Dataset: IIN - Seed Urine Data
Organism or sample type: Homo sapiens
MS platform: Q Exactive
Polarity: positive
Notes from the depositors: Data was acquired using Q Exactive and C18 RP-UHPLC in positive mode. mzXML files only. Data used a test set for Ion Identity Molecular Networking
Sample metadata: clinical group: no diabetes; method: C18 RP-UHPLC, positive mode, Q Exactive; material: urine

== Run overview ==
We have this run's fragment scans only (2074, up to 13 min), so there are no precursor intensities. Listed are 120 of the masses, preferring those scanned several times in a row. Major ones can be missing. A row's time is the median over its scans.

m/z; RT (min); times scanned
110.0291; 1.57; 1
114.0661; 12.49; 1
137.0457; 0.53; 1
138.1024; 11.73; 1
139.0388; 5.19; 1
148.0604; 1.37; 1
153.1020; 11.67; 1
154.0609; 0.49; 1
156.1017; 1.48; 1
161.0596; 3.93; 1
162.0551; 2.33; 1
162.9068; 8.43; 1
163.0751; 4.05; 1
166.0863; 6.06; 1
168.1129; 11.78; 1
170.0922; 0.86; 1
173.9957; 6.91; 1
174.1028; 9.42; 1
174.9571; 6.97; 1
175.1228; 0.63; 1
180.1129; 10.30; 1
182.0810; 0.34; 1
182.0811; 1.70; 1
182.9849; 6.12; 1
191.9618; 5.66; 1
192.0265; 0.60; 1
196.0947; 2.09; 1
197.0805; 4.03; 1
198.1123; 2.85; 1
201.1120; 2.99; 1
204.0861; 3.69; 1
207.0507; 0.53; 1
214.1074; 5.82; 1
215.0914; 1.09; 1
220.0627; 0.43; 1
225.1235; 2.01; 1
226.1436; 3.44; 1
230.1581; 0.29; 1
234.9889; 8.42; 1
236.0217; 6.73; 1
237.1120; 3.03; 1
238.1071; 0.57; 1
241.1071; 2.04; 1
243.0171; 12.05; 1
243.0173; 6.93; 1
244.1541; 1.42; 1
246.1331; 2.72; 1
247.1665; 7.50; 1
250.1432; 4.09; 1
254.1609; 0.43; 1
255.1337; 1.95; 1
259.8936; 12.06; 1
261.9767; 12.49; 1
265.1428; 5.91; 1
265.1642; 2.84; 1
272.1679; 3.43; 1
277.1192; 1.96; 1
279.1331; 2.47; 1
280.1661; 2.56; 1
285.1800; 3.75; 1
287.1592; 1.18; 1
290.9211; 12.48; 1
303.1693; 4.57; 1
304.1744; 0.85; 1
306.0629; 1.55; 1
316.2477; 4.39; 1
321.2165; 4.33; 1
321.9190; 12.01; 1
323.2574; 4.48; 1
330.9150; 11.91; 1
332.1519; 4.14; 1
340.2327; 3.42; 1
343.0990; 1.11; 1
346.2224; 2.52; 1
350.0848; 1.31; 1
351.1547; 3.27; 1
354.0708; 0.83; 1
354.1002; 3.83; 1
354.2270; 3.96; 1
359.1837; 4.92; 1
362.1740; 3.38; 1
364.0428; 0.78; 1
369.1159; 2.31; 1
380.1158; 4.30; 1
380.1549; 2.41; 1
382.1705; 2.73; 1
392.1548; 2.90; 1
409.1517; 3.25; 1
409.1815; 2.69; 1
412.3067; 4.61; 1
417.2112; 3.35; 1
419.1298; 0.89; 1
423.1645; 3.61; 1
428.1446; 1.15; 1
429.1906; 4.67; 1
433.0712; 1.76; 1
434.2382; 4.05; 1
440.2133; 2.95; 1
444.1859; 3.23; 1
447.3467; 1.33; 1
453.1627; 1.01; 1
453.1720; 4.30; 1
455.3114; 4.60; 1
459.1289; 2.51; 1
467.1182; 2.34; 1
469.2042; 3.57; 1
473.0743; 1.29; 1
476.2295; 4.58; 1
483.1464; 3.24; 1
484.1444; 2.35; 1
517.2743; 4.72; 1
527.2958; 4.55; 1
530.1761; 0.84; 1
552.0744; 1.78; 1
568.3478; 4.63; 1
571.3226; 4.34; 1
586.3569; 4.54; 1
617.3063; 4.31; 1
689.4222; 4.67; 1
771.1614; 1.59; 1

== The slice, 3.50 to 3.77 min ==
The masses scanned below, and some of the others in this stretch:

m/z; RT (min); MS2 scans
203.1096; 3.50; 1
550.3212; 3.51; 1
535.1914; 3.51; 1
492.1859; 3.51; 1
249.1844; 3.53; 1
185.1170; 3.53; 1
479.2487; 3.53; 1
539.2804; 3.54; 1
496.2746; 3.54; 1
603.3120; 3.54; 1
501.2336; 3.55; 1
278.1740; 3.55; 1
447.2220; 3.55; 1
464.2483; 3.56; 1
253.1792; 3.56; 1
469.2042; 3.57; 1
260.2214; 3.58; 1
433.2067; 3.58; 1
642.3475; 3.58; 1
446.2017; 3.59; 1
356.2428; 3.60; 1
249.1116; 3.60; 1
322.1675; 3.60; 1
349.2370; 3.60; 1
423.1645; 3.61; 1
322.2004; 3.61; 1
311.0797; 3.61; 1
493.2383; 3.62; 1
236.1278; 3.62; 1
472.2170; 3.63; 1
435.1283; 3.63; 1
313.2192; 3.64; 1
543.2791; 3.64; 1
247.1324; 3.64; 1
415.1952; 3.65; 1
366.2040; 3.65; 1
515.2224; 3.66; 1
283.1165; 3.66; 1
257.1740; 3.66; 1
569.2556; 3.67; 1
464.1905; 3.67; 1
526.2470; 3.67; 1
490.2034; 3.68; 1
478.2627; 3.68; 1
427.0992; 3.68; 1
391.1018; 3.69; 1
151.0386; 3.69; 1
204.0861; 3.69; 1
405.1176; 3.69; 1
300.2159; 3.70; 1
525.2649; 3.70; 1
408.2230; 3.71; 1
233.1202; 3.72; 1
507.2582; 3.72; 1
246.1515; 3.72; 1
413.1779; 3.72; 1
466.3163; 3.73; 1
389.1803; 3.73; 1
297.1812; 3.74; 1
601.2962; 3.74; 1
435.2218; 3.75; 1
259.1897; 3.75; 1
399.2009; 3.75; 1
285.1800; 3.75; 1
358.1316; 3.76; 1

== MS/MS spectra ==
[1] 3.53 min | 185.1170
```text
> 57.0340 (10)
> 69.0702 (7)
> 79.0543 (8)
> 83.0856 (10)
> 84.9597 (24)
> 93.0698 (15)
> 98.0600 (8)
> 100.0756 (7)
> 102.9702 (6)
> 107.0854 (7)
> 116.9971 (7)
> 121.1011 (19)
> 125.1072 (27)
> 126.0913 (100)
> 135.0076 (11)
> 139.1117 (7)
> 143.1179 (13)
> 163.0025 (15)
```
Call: Ion formula C10H17O3+; adduct and structure open. A better scan would help confirm this. Much of the strong signal is not assigned to this ion.

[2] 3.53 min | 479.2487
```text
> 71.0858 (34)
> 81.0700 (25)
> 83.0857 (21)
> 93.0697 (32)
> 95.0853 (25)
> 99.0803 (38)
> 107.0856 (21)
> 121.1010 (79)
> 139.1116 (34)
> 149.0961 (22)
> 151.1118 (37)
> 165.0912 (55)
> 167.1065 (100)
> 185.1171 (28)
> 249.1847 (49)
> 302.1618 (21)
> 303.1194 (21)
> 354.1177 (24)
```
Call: Likely formula C22H38O11 ([M+H]+, ion C22H39O11+). Confidence 0.75.
Assigned peaks:
249.1847 C16H25O2+
185.1171 C10H17O3+
167.1065 C10H15O2+
165.0912 C10H13O2+
151.1118 C10H15O+
149.0961 C10H13O+
139.1116 C9H15O+
121.1010 C9H13+
107.0856 C8H11+
99.0803 C6H11O+
95.0853 C7H11+
93.0697 C7H9+
83.0857 C6H11+
81.0700 C6H9+
71.0858 C5H11+

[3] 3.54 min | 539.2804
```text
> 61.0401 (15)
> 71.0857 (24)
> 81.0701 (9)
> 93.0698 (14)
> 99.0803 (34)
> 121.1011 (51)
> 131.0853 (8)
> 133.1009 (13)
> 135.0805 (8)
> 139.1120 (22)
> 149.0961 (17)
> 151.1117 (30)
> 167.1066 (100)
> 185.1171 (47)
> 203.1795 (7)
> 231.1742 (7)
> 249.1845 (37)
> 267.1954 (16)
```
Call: Fragments with one fitting formula: 151.1117 C10H15O+, 149.0961 C10H13O+, 139.1120 C9H15O+, 135.0805 C9H11O+, 133.1009 C10H13+, 131.0853 C10H11+, 121.1011 C9H13+, 99.0803 C6H11O+, 93.0698 C7H9+, 81.0701 C6H9+, 71.0857 C5H11+. Tentative formulas, best first: C23H43N2O12+ 0.46.

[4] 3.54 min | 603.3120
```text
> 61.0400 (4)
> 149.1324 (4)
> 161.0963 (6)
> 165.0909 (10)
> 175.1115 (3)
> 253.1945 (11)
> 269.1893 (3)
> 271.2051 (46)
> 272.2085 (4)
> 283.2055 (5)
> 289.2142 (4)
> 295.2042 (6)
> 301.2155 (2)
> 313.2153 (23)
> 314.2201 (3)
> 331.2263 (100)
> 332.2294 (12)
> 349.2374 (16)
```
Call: Tentative formulas, best first: C28H47N2O12+ 0.24.

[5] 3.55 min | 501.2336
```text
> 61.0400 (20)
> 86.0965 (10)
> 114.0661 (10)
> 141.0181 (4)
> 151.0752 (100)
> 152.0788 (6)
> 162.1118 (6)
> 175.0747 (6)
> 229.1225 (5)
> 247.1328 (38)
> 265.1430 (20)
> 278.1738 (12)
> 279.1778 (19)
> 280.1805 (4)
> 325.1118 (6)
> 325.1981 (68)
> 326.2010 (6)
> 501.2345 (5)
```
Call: Fragments with one fitting formula: 114.0661 C4H8N3O+, 86.0965 C5H12N+. Tentative formulas, best first: C25H33N4O7+ 0.12.

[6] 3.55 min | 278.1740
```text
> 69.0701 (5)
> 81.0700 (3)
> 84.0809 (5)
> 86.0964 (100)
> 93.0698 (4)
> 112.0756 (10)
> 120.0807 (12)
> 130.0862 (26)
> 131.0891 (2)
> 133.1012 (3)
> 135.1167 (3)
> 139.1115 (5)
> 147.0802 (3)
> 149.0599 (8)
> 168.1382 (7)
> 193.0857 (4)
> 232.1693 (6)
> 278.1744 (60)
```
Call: Tentatively O=C(CCCCc1ccc(O)c(O)c1)N1CCCCC1 or a related isomer (C16H23NO3, [M+H]+). Confidence 0.50.
Assigned peaks:
278.1744 precursor
232.1693 C15H22NO+ (loss of CH2O2)
193.0857 C11H13O3+ (loss of C5H11N)
168.1382 C10H18NO+ (loss of C6H6O2)
149.0599 C9H9O2+ (loss of C7H15NO)
139.1115 C9H15O+ (loss of C7H9NO2)
130.0862 C6H12NO2+ (loss of C10H12O)
120.0807 C8H10N+ (loss of C8H14O3)
112.0756 C6H10NO+ (loss of C10H14O2)
86.0964 C5H12N+ (loss of C11H12O3)
84.0809 C5H10N+ (loss of C11H14O3)
69.0701 C5H9+
Candidates for C16H23NO3 [M+H]+, with the chance of each:
O=C(CCCCc1ccc(O)c(O)c1)N1CCCCC1, p=0.43
something else, p=0.57

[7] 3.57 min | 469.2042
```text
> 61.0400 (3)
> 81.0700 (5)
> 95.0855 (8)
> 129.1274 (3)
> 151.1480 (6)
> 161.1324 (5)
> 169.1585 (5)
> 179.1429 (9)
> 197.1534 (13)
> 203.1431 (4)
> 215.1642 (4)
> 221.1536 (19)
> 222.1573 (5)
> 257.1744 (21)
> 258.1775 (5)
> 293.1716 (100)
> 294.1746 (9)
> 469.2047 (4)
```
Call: Ion formula probably C21H34NaO10+. Confidence 0.68.
Assigned peaks:
469.2047 precursor
293.1716 C15H26NaO4+ (loss of C6H8O6)
257.1744 C14H25O4+
221.1536 C14H21O2+
197.1534 C12H21O2+
179.1429 C12H19O+
169.1585 C11H21O+
161.1324 C12H17+
151.1480 C11H19+
95.0855 C7H11+
81.0700 C6H9+

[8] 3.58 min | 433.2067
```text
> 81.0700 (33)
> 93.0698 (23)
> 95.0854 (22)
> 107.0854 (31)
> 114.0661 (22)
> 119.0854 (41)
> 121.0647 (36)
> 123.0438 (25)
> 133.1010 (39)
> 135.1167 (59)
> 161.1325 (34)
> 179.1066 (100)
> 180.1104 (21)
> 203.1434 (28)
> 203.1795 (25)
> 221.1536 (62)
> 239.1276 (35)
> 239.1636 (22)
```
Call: Ion formula probably C20H33O10+. A better scan would help confirm this. Confidence 0.86.
Assigned peaks:
239.1636 C14H23O3+ (loss of C6H10O7)
239.1276 C13H19O4+ (loss of C7H14O6)
221.1536 C14H21O2+
203.1795 C15H23+
203.1434 C14H19O+
179.1066 C11H15O2+
161.1325 C12H17+
135.1167 C10H15+
133.1010 C10H13+
123.0438 C7H7O2+
121.0647 C8H9O+
119.0854 C9H11+
107.0854 C8H11+
95.0854 C7H11+
93.0698 C7H9+
81.0700 C6H9+

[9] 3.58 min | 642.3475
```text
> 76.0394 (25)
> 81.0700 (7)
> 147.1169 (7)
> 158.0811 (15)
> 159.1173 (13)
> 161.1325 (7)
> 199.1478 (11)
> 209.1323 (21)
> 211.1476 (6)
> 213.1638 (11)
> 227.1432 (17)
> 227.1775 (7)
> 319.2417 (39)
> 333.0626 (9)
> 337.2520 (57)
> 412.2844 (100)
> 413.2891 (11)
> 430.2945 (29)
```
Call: Tentatively CC(CCC(=O)NCC(=O)O)C1CCC2C3C(O)CC4CC(OC5OC(C(=O)O)C(O)C(O)C5O)CCC4(C)C3CC(O)C12C or a related isomer (C32H51NO12, [M+H]+). Confidence 0.52. Class: Steroids and steroid derivatives.
Assigned peaks:
430.2945 C26H40NO4+
412.2844 C26H38NO3+
337.2520 C24H33O+
319.2417 C24H31+
227.1432 C16H19O+
213.1638 C16H21+
211.1476 C16H19+
209.1323 C16H17+
199.1478 C15H19+
161.1325 C12H17+
159.1173 C12H15+
158.0811 C7H12NO3+
147.1169 C11H15+
81.0700 C6H9+
76.0394 C2H6NO2+
Candidates for C32H51NO12 [M+H]+, with the chance of each:
CC(CCC(=O)NCC(=O)O)C1CCC2C3C(O)CC4CC(OC5OC(C(=O)O)C(O)C(O)C5O)CCC4(C)C3CC(O)C12C, p=0.19
CC(CCC(=O)NCC(=O)O)C1CCC2C3CCC4CC(OC5OC(C(=O)O)C(O)C(O)C5O)CC(O)C4(C)C3CC(O)C12C, p=0.04
CC(CCC(=O)NCC(=O)O)C1CCC2C3C(O)CC4CC(O)CCC4(C)C3CC(OC3OC(C(=O)O)C(O)C(O)C3O)C12C (in silico), p=0.03
something else, p=0.74

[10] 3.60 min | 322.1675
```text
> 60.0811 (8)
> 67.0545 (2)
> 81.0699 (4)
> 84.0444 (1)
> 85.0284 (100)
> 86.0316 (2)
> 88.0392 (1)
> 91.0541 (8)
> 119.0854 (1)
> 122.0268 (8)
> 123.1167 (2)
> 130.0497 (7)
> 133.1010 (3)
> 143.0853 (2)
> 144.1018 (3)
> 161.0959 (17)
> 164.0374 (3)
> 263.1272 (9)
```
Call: Tentative formulas, best first: C14H28NO5S+ 0.79. Top candidate: [M+H]+ of C14H27NO5S. Assuming C14H28NO5S+: peaks explained: 161.0959 C11H13O+, 130.0497 C5H8NO3+, 122.0268 C3H8NO2S+, 91.0541 C7H7+, 85.0284 C4H5O2+, 81.0699 C6H9+, 60.0811 C3H10N+.

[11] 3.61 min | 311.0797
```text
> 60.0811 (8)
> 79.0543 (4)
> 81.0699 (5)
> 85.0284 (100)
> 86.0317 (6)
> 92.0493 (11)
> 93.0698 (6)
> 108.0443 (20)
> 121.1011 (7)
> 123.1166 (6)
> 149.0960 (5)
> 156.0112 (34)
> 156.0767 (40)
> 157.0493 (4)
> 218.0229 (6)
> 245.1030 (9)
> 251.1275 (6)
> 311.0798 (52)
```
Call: [M+H]+ of C12H14N4O4S; best candidate, uncertain: Sulfadimethoxine, COc1cc(NS(=O)(=O)c2ccc(N)cc2)nc(OC)n1. Confidence 0.59. Class: Benzene and substituted derivatives.
Assigned peaks:
311.0798 precursor
245.1030 C12H13N4O2+ (loss of H2O2S)
218.0229 C6H8N3O4S+ (loss of C6H7N)
157.0493 C7H9O4+ (loss of C5H6N4S)
156.0767 C6H10N3O2+ (loss of C6H5NO2S)
156.0112 C6H6NO2S+ (loss of C6H9N3O2)
149.0960 C10H13O+ (loss of C2H2N4O3S)
123.1166 C9H15+ (loss of C3N4O4S)
121.1011 C9H13+ (loss of C3H2N4O4S)
108.0443 C6H6NO+
93.0698 C7H9+
92.0493 C6H6N+
85.0284 C4H5O2+
81.0699 C6H9+
79.0543 C6H7+
60.0811 C3H10N+
Candidates for C12H14N4O4S [M+H]+, with the chance of each:
Sulfadimethoxine, COc1cc(NS(=O)(=O)c2ccc(N)cc2)nc(OC)n1, p=0.59
sulphamoprine, COc1cc(OC)nc(NS(=O)(=O)c2ccc(N)cc2)n1, p=0.15
Sulfadoxine, COc1ncnc(NS(=O)(=O)c2ccc(N)cc2)c1OC, p=0.10
something else, p=0.16

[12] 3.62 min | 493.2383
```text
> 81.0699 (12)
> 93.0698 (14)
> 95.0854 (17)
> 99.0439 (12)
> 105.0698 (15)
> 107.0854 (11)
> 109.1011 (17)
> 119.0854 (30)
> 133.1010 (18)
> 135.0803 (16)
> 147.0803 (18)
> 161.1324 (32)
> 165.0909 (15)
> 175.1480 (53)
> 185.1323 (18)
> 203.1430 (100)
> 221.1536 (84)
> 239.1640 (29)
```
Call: Tentative formulas, best first: C21H37N2O11+ 0.52. Assuming C21H37N2O11+: assigned ions: 239.1640 C14H23O3+, 221.1536 C14H21O2+, 203.1430 C14H19O+, 185.1323 C14H17+, 175.1480 C13H19+, 165.0909 C10H13O2+, 161.1324 C12H17+, 147.0803 C10H11O+, 135.0803 C9H11O+, 133.1010 C10H13+, 119.0854 C9H11+, 109.1011 C8H13+, 107.0854 C8H11+, 105.0698 C8H9+, 99.0439 C5H7O2+, 95.0854 C7H11+, 93.0698 C7H9+, 81.0699 C6H9+.

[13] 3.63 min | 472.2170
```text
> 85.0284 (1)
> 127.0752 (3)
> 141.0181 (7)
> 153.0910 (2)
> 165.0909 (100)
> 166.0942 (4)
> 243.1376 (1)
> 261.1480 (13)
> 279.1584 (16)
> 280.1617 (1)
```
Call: [M+NH4]+ of C22H30O10; probably alpha-CEHC glucuronide, Cc1c(C)c2c(c(C)c1OC1OC(C(=O)O)C(O)C(O)C1O)CCC(C)(CCC(=O)O)O2 or a near isomer. Confidence 0.86. Class: Organooxygen compounds.
Assigned peaks:
279.1584 C16H23O4+ (loss of C6H11NO6)
261.1480 C16H21O3+
165.0909 C10H13O2+
141.0181 C6H5O4+
Candidates for C22H30O10 [M+NH4]+, with the chance of each:
alpha-CEHC glucuronide, Cc1c(C)c2c(c(C)c1OC1OC(C(=O)O)C(O)C(O)C1O)CCC(C)(CCC(=O)O)O2, p=0.36
something else, p=0.64

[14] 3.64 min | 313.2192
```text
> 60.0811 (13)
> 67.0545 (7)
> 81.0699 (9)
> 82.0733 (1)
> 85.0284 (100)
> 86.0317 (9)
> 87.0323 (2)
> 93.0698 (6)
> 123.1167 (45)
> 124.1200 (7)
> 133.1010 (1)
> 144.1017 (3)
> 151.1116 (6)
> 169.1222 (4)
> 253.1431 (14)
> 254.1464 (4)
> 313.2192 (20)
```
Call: Ion formula probably C17H30NO4+. The selected precursor is its M+1 isotope peak. Confidence 0.63.

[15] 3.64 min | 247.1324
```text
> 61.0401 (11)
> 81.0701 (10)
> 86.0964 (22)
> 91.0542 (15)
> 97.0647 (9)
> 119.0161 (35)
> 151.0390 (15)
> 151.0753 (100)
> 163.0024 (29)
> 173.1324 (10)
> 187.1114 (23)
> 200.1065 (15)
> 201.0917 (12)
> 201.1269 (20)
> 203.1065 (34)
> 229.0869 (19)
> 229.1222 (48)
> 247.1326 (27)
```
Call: Neutral losses: H2O to 229.1222, CH2O2 to 201.1269, C2H6O to 201.0917, C2H4O2 to 187.1114. Fragments with one fitting formula: 173.1324 C13H17+, 97.0647 C6H9O+, 91.0542 C7H7+, 86.0964 C5H12N+, 81.0701 C6H9+. Often a marker: 91.0542 (benzyl or tropylium), 86.0964 (leucine or isoleucine immonium); isomers are possible.

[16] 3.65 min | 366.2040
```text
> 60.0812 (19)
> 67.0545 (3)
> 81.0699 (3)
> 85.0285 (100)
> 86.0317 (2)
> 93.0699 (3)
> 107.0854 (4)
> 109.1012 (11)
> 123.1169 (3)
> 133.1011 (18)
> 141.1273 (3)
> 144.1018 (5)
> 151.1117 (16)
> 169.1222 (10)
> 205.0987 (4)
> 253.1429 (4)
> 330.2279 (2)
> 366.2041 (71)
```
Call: Fragments with one fitting formula: 169.1222 C10H17O2+, 151.1117 C10H15O+, 144.1018 C7H14NO2+, 133.1011 C10H13+, 109.1012 C8H13+, 85.0285 C4H5O2+, 60.0812 C3H10N+. Often a marker: 85.0285 (the acylcarnitine marker); isomers are possible.

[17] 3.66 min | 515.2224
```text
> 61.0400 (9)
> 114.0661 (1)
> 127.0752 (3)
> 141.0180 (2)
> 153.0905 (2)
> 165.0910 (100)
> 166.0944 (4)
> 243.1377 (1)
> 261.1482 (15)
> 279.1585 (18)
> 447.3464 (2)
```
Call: Tentative formulas, best first: C23H35N2O11+ 0.66. Assuming C23H35N2O11+: fragments: 279.1585 C16H23O4+, 261.1482 C16H21O3+, 165.0910 C10H13O2+.

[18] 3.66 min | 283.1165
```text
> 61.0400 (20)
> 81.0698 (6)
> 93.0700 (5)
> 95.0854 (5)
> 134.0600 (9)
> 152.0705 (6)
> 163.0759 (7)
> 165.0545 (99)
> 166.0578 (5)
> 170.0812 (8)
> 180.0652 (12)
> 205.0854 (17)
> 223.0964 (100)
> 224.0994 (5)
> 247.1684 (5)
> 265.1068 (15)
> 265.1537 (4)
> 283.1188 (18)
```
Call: Likely formula C14H18O6 ([M+H]+, ion C14H19O6+). Confidence 0.81.
Assigned peaks:
283.1188 precursor
265.1068 C14H17O5+ (loss of H2O)
223.0964 C12H15O4+ (loss of C2H4O2)
205.0854 C12H13O3+ (loss of C2H6O3)
165.0545 C9H9O3+ (loss of C5H10O3)
163.0759 C10H11O2+ (loss of C4H8O4)
95.0854 C7H11+ (loss of C7H8O6)
93.0700 C7H9+ (loss of C7H10O6)
81.0698 C6H9+
Candidates for C14H18O6 [M+H]+, with the chance of each:
3-carboxy-4-methyl-5-(4-oxopentyl)-2-furanpropanoic acid, CC(=O)CCCc1oc(CCC(=O)O)c(C(=O)O)c1C, p=0.11
something else, p=0.89

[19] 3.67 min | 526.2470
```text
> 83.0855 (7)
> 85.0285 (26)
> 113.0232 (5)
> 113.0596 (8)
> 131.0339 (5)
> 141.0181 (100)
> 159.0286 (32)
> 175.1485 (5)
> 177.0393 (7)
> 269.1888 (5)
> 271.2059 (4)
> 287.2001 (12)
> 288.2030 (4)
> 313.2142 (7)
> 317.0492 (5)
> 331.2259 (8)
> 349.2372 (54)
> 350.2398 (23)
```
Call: Likely formula C22H36O13 ([M+NH4]+, ion C22H40NO13+). A better scan would help confirm this. Confidence 0.84.
Assigned peaks:
349.2372 C21H33O4+
331.2259 C21H31O3+
287.2001 C19H27O2+
271.2059 C19H27O+
269.1888 C19H25O+
177.0393 C6H9O6+
175.1485 C13H19+
159.0286 C6H7O5+
141.0181 C6H5O4+
131.0339 C5H7O4+
113.0596 C6H9O2+
113.0232 C5H5O3+
85.0285 C4H5O2+
83.0855 C6H11+

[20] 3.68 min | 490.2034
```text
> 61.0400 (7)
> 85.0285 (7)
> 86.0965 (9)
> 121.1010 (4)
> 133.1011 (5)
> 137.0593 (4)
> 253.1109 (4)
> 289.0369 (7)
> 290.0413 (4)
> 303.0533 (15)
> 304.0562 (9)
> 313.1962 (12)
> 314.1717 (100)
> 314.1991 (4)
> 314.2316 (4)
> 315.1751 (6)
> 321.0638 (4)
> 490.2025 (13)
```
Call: Neutral losses: C6H8O6 to 314.1717. Fragments with one fitting formula: 86.0965 C5H12N+, 85.0285 C4H5O2+.

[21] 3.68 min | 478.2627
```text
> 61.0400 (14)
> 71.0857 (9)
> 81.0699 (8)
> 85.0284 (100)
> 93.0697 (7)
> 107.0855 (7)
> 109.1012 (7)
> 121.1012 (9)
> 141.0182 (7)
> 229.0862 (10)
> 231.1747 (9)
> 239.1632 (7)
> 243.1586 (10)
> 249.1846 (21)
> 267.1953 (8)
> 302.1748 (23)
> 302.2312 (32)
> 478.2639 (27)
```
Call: Ion formula probably C22H40NO10+. A better scan would help confirm this. Confidence 0.73.
Assigned peaks:
478.2639 precursor
302.2312 C16H32NO4+ (loss of C6H8O6)
267.1953 C16H27O3+
249.1846 C16H25O2+
243.1586 C13H23O4+
239.1632 C14H23O3+
231.1747 C16H23O+
229.0862 C14H13O3+
141.0182 C6H5O4+
121.1012 C9H13+
109.1012 C8H13+
107.0855 C8H11+
93.0697 C7H9+
85.0284 C4H5O2+
81.0699 C6H9+
71.0857 C5H11+

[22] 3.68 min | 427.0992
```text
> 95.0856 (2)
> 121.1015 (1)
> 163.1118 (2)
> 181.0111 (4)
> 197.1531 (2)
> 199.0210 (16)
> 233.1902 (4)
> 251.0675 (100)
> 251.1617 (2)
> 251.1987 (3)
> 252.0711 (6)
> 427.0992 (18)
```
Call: Tentatively Resveratrol-3-O-glucuronide, O=C(O)C1OC(Oc2cc(O)cc(C=Cc3ccc(O)cc3)c2)C(O)C(O)C1O or a related isomer (C20H20O9, [M+Na]+). Confidence 0.52.
Assigned peaks:
427.0992 precursor
251.0675 C14H12NaO3+ (loss of C6H8O6)
199.0210 C6H8NaO6+
181.0111 C6H6NaO5+

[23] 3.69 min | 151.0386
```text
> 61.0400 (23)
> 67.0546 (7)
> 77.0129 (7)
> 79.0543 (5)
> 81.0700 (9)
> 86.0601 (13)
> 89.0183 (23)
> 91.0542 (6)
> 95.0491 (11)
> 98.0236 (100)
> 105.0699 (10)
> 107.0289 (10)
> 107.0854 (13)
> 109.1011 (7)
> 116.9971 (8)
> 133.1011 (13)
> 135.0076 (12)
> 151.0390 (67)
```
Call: Ion formula probably C8H7O3+. Much of the strong signal is not assigned to this ion.

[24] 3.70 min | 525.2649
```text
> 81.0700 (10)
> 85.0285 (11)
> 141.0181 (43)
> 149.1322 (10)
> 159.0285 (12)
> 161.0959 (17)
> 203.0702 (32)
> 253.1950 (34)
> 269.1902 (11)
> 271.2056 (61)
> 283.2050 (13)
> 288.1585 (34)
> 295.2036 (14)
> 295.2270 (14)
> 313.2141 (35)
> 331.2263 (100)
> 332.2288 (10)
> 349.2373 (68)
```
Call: Tentatively CC12CC(=O)C3C(CCC4CC(O)CCC43C)C1CCC2C(=O)COC1OC(C(=O)O)C(O)C(O)C1O or a related isomer (C27H40O10, [M+H]+). Confidence 0.50. Class: Steroids and steroid derivatives.
Assigned peaks:
349.2373 C21H33O4+ (loss of C6H8O6)
331.2263 C21H31O3+ (loss of C6H10O7)
295.2270 C18H31O3+
283.2050 C20H27O+
271.2056 C19H27O+
269.1902 C19H25O+
253.1950 C19H25+
203.0702 C12H11O3+
161.0959 C11H13O+
159.0285 C6H7O5+
149.1322 C11H17+
141.0181 C6H5O4+
85.0285 C4H5O2+
81.0700 C6H9+
Candidates for C27H40O10 [M+H]+, with the chance of each:
CC12CC(=O)C3C(CCC4CC(O)CCC43C)C1CCC2C(=O)COC1OC(C(=O)O)C(O)C(O)C1O, p=0.28
something else, p=0.72

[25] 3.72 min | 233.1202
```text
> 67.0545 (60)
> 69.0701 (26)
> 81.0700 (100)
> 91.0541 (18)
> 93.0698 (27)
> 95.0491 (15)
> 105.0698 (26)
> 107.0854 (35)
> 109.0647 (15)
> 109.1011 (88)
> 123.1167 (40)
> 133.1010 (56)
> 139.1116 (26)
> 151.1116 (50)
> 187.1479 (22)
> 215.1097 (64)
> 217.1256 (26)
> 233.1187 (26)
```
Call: Ion formula probably C11H21O3S+. This spectrum alone may not be enough to confirm it. Confidence 0.68.
Assigned peaks:
233.1187 precursor
215.1097 C11H19O2S+ (loss of H2O)
151.1116 C10H15O+
139.1116 C9H15O+ (loss of C2H6O2S)
133.1010 C10H13+
123.1167 C9H15+ (loss of C2H6O3S)
109.1011 C8H13+ (loss of C3H8O3S)
109.0647 C7H9O+
107.0854 C8H11+
105.0698 C8H9+
95.0491 C6H7O+
93.0698 C7H9+
91.0541 C7H7+
81.0700 C6H9+ (loss of C5H12O3S)
69.0701 C5H9+ (loss of C6H12O3S)
67.0545 C5H7+ (loss of C6H14O3S)

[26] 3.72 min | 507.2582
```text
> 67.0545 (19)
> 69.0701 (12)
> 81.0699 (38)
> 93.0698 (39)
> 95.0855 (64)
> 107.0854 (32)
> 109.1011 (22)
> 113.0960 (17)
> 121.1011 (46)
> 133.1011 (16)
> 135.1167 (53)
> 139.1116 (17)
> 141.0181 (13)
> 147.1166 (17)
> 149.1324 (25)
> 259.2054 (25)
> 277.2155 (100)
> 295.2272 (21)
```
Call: Ion formula C27H39O9+; adduct and structure open. A better scan would help confirm this. Confidence 0.97.
Assigned peaks:
295.2272 C18H31O3+
277.2155 C18H29O2+
259.2054 C18H27O+
149.1324 C11H17+
147.1166 C11H15+
141.0181 C6H5O4+
139.1116 C9H15O+
135.1167 C10H15+
133.1011 C10H13+
121.1011 C9H13+
113.0960 C7H13O+
109.1011 C8H13+
107.0854 C8H11+
95.0855 C7H11+
93.0698 C7H9+
81.0699 C6H9+
69.0701 C5H9+
67.0545 C5H7+

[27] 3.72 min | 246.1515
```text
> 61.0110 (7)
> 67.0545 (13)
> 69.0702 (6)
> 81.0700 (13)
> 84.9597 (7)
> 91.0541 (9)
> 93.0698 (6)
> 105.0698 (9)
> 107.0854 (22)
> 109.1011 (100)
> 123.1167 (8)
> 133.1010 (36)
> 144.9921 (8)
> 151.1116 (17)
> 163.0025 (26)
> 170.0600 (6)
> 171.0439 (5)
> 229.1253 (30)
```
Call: Likely formula C12H20O2S ([M+NH4]+, ion C12H24NO2S+). Confidence 0.77.
Assigned peaks:
229.1253 C12H21O2S+ (loss of NH3)
151.1116 C10H15O+
133.1010 C10H13+
123.1167 C9H15+ (loss of C3H9NO2S)
109.1011 C8H13+ (loss of C4H11NO2S)
107.0854 C8H11+
105.0698 C8H9+
93.0698 C7H9+
91.0541 C7H7+
81.0700 C6H9+ (loss of C6H15NO2S)
69.0702 C5H9+ (loss of C7H15NO2S)
67.0545 C5H7+ (loss of C7H17NO2S)
61.0110 C2H5S+ (loss of C10H19NO2)

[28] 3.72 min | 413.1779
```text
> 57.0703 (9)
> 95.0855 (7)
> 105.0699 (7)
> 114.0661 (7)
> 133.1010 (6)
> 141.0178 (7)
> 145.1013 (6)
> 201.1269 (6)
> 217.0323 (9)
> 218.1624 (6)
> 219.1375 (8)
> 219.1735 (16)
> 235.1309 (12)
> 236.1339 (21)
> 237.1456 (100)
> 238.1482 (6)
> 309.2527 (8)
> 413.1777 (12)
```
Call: Neutral losses: C6H8O6 to 237.1456. Fragments with one fitting formula: 145.1013 C11H13+, 133.1010 C10H13+, 114.0661 C4H8N3O+, 105.0699 C8H9+, 95.0855 C7H11+, 57.0703 C4H9+.

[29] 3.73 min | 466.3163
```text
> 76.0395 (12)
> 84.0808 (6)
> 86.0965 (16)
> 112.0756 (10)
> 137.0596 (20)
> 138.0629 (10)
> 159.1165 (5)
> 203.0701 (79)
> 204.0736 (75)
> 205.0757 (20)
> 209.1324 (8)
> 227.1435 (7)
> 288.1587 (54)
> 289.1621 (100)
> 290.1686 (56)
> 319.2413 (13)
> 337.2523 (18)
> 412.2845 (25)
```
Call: Ion formula C26H44NO6+; adduct and structure open. A better scan would help confirm this.

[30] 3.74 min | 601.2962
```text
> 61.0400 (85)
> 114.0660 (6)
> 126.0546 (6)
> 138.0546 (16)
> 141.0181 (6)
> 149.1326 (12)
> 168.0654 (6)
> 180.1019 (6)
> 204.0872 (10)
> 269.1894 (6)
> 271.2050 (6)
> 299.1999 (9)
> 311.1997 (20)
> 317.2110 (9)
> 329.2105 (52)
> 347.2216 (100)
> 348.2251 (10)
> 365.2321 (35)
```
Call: Fragments with one fitting formula: 168.0654 C8H10NO3+, 149.1326 C11H17+, 114.0660 C4H8N3O+. Tentative formulas, best first: C28H45N2O12+ 0.46.

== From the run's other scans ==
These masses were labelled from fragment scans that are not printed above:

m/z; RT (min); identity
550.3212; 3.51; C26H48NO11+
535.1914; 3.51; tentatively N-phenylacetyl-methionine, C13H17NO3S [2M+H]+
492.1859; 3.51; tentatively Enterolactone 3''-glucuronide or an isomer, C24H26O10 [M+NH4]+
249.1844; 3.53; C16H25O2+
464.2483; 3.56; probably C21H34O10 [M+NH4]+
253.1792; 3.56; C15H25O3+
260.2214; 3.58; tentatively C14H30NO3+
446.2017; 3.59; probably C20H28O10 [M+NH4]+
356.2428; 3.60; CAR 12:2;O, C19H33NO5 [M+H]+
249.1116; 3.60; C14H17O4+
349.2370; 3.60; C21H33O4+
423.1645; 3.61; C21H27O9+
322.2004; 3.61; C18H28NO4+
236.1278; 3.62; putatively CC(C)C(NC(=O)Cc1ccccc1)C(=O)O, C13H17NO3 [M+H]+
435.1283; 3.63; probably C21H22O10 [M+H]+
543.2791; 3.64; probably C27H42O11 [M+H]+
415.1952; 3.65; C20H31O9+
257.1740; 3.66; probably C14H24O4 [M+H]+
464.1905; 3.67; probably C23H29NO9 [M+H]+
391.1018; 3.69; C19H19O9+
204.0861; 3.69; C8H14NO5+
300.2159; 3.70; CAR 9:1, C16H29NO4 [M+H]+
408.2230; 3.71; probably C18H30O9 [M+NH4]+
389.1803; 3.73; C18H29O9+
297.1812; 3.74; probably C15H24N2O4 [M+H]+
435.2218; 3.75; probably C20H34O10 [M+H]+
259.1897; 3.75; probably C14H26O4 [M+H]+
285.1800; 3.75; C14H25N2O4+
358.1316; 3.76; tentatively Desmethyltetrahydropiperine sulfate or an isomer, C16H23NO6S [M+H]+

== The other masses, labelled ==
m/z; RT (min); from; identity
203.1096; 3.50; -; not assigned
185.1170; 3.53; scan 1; probably C10H17O3+ (the spectrum may be mixed)
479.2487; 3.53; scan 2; probably C22H38O11 [M+H]+
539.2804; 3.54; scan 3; not assigned
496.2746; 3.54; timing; probably [M+NH4]+ of the molecule that gives 479.2487 (C22H38O11)
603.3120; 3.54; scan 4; not assigned
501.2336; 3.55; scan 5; not assigned
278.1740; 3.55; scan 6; tentatively O=C(CCCCc1ccc(O)c(O)c1)N1CCCCC1 or an isomer, C16H23NO3 [M+H]+
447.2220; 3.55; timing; probably [M+H]+ of the molecule that gives 464.2483 (C21H34O10)
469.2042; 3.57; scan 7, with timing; probably [M+Na]+ of the molecule that gives 464.2483 (C21H34O10)
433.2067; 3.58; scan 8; tentatively C20H33O10+
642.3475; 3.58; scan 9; tentatively CC(CCC(=O)NCC(=O)O)C1CCC2C3C(O)CC4CC(OC5OC(C(=O)O)C(O)C(O)C5O)CCC4(C)C3CC(O)C12C or an isomer, C32H51NO12 [M+H]+
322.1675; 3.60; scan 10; not assigned
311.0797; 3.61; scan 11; tentatively Sulfadimethoxine, C12H14N4O4S [M+H]+, often an added standard
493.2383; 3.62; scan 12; not assigned
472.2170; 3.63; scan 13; likely alpha-CEHC glucuronide or an isomer, C22H30O10 [M+NH4]+
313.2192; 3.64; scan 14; perhaps an isotope peak of C17H30NO4+
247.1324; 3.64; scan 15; not assigned
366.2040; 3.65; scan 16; not assigned
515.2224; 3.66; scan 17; not assigned
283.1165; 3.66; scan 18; probably C14H18O6 [M+H]+
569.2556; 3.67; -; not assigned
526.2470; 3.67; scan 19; probably C22H36O13 [M+NH4]+
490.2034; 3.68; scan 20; not assigned
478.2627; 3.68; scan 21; tentatively C22H40NO10+
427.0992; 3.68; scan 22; tentatively Resveratrol-3-O-glucuronide or an isomer, C20H20O9 [M+Na]+
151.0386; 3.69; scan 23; tentatively C8H7O3+ (the spectrum may be mixed)
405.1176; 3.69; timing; probably [M+H]+ of the molecule that gives 427.0992 (tentatively Resveratrol-3-O-glucuronide or an isomer)
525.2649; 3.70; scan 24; tentatively CC12CC(=O)C3C(CCC4CC(O)CCC43C)C1CCC2C(=O)COC1OC(C(=O)O)C(O)C(O)C1O or an isomer, C27H40O10 [M+H]+
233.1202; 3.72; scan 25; tentatively C11H21O3S+
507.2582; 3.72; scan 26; probably C27H39O9+
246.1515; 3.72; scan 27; probably C12H20O2S [M+NH4]+
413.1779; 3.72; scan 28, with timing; probably [M+Na]+ of the molecule that gives 408.2230 (C18H30O9)
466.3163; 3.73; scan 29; probably C26H44NO6+
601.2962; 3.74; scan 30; not assigned
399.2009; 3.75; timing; probably [M+H-2H2O]+ of the molecule that gives 435.2218 (C20H34O10)

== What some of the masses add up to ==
- At 3.53 min, 2 masses probably come from one molecule, C22H38O11: 479.2487 [M+H]+ and 496.2746 [M+NH4]+.
- At 3.56 min, 3 masses probably come from one molecule, C21H34O10: 464.2483 [M+NH4]+, 447.2220 [M+H]+ and 469.2042 [M+Na]+.
- At 3.68 min, 2 masses probably come from one molecule, tentatively Resveratrol-3-O-glucuronide or an isomer (C20H20O9): 427.0992 [M+Na]+ and 405.1176 [M+H]+.
- At 3.71 min, 2 masses probably come from one molecule, C18H30O9: 408.2230 [M+NH4]+ and 413.1779 [M+Na]+.
- At 3.75 min, 2 masses probably come from one molecule, C20H34O10: 435.2218 [M+H]+ and 399.2009 [M+H-2H2O]+.